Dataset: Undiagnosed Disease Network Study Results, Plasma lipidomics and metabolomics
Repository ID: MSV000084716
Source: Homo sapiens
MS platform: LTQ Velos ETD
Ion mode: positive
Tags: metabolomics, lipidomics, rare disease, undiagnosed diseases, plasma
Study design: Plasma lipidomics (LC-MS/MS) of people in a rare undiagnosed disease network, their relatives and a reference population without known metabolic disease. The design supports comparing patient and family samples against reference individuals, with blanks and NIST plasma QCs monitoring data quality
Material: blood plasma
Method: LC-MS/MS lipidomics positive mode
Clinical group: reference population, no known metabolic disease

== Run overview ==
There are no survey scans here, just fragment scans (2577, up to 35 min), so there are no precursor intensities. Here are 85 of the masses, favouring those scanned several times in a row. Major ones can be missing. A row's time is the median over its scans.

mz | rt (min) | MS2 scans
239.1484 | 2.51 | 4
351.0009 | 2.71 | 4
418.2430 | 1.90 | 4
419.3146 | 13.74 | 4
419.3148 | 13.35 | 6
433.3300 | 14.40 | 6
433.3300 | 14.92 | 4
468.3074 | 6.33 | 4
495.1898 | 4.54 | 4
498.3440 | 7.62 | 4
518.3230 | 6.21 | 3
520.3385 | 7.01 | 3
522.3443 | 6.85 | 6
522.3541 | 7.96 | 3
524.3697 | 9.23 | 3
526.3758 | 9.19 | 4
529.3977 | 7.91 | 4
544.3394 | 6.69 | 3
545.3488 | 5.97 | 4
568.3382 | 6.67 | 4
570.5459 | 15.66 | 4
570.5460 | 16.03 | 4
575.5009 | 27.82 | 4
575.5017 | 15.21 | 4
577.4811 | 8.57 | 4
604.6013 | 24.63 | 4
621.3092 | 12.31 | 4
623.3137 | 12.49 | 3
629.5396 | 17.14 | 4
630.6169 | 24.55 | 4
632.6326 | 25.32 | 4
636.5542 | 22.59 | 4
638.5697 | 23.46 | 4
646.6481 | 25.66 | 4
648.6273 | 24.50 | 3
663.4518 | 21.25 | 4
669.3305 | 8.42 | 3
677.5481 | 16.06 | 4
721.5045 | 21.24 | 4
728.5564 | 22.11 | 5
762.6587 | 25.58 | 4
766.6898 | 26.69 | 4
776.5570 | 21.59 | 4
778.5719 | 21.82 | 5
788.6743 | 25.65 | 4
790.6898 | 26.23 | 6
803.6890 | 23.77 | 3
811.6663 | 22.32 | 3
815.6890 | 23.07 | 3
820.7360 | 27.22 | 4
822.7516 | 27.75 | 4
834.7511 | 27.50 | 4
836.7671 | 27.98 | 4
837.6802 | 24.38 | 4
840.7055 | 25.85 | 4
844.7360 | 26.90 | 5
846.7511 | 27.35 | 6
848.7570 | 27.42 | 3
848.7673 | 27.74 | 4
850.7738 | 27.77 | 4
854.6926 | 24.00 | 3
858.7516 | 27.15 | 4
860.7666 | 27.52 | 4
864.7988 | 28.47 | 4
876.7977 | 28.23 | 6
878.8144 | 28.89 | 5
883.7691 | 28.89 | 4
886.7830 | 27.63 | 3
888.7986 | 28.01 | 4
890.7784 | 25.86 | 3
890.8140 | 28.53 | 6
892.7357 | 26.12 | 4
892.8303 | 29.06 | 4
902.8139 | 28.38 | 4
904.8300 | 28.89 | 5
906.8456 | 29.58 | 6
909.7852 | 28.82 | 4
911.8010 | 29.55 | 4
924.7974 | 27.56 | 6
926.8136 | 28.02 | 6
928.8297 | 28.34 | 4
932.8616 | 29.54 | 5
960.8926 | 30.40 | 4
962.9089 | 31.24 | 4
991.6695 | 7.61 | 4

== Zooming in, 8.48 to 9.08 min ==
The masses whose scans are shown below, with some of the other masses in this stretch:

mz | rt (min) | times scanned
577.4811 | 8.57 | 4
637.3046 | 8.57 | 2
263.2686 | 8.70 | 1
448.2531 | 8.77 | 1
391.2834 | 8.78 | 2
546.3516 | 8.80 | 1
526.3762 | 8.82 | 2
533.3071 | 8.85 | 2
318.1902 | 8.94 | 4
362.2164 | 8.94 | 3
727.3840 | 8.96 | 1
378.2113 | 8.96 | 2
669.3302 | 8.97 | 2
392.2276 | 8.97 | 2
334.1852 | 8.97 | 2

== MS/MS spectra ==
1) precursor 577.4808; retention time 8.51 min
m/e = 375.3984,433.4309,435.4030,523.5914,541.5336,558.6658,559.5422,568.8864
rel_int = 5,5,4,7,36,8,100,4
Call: Composition C36H65O5+; not identified further. A better scan would help confirm this. Much of the strong signal is not assigned to this ion.

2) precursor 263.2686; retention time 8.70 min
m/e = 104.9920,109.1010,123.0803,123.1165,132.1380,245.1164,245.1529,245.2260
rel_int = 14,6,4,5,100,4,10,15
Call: Best ion formula, uncertain: C14H35N2O2+.
Annotated peaks: m/z 132.1380 C7H18NO+; m/z 123.1165 C9H15+; m/z 109.1010 C8H13+

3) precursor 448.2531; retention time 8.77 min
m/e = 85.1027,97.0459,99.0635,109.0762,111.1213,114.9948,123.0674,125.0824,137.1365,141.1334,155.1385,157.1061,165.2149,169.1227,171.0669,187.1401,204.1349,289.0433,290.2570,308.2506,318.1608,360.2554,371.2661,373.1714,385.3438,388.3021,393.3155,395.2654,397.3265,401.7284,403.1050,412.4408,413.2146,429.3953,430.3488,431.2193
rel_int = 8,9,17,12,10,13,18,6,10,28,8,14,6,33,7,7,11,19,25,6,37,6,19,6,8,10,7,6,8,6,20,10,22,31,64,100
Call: Small ions: 169.1227 C10H17O2+, 109.0762 C6H9N2+. No formula scored well. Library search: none.

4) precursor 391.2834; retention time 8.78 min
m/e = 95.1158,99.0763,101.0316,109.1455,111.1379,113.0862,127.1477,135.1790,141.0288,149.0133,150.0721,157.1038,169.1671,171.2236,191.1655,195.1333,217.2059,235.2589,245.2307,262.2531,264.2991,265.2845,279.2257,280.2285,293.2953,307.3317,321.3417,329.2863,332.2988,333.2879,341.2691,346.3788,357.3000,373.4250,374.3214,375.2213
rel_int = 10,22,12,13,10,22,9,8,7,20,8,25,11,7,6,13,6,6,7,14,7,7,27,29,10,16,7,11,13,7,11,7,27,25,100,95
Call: Best ion formula, uncertain: C24H39O4+.

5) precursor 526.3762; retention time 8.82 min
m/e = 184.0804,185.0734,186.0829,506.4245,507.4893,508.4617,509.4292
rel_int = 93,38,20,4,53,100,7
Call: Best ion formula, uncertain: C26H55NO7P+. What was isolated is the M+2 isotope of that ion.

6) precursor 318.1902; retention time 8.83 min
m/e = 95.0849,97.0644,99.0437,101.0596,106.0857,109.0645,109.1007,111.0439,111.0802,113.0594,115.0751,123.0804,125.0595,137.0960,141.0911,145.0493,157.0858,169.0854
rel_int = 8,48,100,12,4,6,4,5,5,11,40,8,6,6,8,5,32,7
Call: Ion C15H28NO6+, likely [M+NH4]+ of C15H24O6; structure open.
Possible structures for C15H24O6 [M+NH4]+ (probability): CC=COC1C(C2COC(C)(C)O2)OC2OC(C)(C)OC21 (0.11); not listed (0.89)
Annotated peaks: m/z 169.0854 C9H13O3+; m/z 157.0858 C8H13O3+; m/z 145.0493 C6H9O4+; m/z 141.0911 C8H13O2+; m/z 137.0960 C9H13O+; m/z 125.0595 C7H9O2+; m/z 123.0804 C8H11O+; m/z 115.0751 C6H11O2+; m/z 113.0594 C6H9O2+; m/z 111.0802 C7H11O+; m/z 111.0439 C6H7O2+; m/z 109.1007 C8H13+; m/z 109.0645 C7H9O+; m/z 101.0596 C5H9O2+; m/z 99.0437 C5H7O2+; m/z 97.0644 C6H9O+; m/z 95.0849 C7H11+

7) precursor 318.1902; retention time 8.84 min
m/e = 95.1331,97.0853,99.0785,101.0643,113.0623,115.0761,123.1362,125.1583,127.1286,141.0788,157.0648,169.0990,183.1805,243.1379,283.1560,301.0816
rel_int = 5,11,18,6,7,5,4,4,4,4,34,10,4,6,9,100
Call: Composition C15H28NO6+; not identified further. A better scan would help confirm this. Much of the strong signal is not assigned to this ion.

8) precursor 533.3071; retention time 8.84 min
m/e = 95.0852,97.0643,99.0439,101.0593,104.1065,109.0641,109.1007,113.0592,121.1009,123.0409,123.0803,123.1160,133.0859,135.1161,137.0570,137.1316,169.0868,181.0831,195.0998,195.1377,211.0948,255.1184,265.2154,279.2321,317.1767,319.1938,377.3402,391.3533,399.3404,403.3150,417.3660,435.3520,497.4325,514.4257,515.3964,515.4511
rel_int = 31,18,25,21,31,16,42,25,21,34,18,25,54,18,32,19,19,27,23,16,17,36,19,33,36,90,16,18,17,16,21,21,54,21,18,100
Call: Best ion formula, uncertain: C28H46NaO8+. A better scan would help confirm this.

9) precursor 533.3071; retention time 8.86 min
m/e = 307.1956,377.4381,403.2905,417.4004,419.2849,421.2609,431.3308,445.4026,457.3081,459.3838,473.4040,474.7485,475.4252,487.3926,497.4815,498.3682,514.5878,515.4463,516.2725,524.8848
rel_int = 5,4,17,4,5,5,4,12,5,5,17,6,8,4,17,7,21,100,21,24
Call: Best ion formula, uncertain: C28H46NaO8+. A better scan would help confirm this. Much of the strong signal is not assigned to this ion.

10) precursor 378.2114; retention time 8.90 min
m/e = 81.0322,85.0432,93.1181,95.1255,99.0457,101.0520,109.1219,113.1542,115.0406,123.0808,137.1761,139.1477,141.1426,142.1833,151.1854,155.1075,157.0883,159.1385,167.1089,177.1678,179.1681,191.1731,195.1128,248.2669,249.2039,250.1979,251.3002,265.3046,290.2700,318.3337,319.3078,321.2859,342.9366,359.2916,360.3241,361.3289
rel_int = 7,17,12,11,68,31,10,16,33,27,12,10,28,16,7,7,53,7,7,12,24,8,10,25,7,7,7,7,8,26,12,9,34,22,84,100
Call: Small ions: 139.1477 C10H19+, 123.0808 C8H11O+. No formula scored well. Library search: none.

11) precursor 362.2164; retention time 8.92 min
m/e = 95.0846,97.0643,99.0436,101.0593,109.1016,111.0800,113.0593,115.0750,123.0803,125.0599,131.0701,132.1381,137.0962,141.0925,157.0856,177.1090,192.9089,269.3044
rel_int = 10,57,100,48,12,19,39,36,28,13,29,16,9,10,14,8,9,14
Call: Ion C17H32NO7+, likely [M+NH4]+ of C17H28O7; structure open.
Annotated peaks: m/z 157.0856 C8H13O3+; m/z 137.0962 C9H13O+; m/z 131.0701 C6H11O3+; m/z 125.0599 C7H9O2+; m/z 123.0803 C8H11O+; m/z 115.0750 C6H11O2+; m/z 113.0593 C6H9O2+; m/z 111.0800 C7H11O+; m/z 109.1016 C8H13+; m/z 101.0593 C5H9O2+; m/z 99.0436 C5H7O2+; m/z 97.0643 C6H9O+; m/z 95.0846 C7H11+

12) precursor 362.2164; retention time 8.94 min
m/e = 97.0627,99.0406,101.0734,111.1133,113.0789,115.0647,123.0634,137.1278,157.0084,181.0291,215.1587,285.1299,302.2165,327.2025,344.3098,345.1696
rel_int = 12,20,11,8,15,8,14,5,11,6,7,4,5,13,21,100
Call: Composition C17H32NO7+; not identified further. A better scan would help confirm this.

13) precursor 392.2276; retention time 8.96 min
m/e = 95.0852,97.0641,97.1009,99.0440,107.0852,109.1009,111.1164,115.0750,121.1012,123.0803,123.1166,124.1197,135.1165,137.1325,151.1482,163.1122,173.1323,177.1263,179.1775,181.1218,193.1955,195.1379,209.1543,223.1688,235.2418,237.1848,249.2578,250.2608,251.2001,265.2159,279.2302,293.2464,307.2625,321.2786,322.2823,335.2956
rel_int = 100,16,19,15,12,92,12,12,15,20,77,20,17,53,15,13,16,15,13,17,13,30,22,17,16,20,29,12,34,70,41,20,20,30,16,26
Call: Best ion formula, uncertain: C18H34NO8+. A better scan would help confirm this.
Annotated peaks: m/z 265.2159 C17H29O2+; m/z 251.2001 C16H27O2+; m/z 237.1848 C15H25O2+; m/z 223.1688 C14H23O2+; m/z 195.1379 C12H19O2+; m/z 193.1955 C14H25+; m/z 181.1218 C11H17O2+; m/z 177.1263 C12H17O+; m/z 173.1323 C13H17+; m/z 163.1122 C11H15O+; m/z 151.1482 C11H19+; m/z 137.1325 C10H17+; m/z 135.1165 C10H15+; m/z 123.1166 C9H15+; m/z 123.0803 C8H11O+; m/z 121.1012 C9H13+; m/z 115.0750 C6H11O2+; m/z 111.1164 C8H15+; m/z 109.1009 C8H13+; m/z 107.0852 C8H11+; m/z 99.0440 C5H7O2+; m/z 97.1009 C7H13+; m/z 97.0641 C6H9O+; m/z 95.0852 C7H11+

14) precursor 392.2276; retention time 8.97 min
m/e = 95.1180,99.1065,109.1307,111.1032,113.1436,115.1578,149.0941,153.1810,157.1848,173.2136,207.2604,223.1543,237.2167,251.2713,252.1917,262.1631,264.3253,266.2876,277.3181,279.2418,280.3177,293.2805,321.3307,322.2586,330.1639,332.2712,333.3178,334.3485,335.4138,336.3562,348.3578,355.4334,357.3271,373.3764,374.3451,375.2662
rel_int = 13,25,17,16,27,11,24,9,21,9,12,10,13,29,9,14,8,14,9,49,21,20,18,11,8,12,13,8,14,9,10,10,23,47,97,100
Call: Best ion formula, uncertain: C18H34NO8+. A better scan would help confirm this.

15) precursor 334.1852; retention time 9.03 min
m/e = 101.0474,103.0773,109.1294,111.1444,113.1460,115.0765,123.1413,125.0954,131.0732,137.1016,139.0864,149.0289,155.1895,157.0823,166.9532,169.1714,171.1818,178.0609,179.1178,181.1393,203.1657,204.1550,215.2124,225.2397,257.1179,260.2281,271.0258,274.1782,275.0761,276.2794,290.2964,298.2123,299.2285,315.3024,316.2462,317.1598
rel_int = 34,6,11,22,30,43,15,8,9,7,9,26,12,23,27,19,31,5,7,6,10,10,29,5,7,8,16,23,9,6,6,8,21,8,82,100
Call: Neutral losses: NH3 to 317.1598. Small ions: 139.0864 C7H11N2O+. No formula scored well. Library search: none.

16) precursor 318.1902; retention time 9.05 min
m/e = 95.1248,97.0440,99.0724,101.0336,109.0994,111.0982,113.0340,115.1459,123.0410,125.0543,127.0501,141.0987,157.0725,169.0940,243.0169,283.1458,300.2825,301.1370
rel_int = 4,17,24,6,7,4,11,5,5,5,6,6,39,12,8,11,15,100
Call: Composition C15H28NO6+; not identified further. A better scan would help confirm this.

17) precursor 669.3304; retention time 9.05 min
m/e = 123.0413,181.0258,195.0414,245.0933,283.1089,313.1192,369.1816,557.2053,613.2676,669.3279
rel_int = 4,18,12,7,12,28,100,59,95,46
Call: Best ion formula, uncertain: C34H55O9P2+. The call may need more than this one scan.
Annotated peaks: m/z 669.3279 C34H55O9P2+ precursor; m/z 613.2676 C30H47O9P2+ loss of C4H8; m/z 557.2053 C26H39O9P2+; m/z 369.1816 C19H30O5P+; m/z 313.1192 C15H22O5P+; m/z 283.1089 C14H20O4P+; m/z 245.0933 C11H18O4P+; m/z 195.0414 C6H12O5P+; m/z 181.0258 C5H10O5P+

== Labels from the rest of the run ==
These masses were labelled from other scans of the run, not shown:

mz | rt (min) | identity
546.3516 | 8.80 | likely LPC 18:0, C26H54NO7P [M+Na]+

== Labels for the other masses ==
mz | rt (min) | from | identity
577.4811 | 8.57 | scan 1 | probably C36H65O5+ (the spectrum may be mixed)
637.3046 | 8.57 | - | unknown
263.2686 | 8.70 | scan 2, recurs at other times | tentatively C14H35N2O2+ (perhaps background, or a peak's tail)
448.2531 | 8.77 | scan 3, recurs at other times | unknown (perhaps background, or a peak's tail)
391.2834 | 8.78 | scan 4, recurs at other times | tentatively C24H39O4+ (perhaps background, or a peak's tail)
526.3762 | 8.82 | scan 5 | perhaps an isotope peak of C26H55NO7P+
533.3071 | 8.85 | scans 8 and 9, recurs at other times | tentatively C28H46NaO8+ (perhaps background, or a peak's tail)
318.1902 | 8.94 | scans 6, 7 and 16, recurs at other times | probably C15H24O6 [M+NH4]+ (perhaps background, or a peak's tail)
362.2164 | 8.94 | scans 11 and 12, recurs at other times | probably C17H28O7 [M+NH4]+ (perhaps background, or a peak's tail)
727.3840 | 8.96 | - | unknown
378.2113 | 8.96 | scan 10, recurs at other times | unknown (perhaps background, or a peak's tail)
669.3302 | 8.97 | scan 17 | tentatively C34H55O9P2+
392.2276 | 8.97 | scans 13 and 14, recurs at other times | tentatively C18H34NO8+ (perhaps background, or a peak's tail)
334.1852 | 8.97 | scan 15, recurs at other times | unknown (perhaps background, or a peak's tail)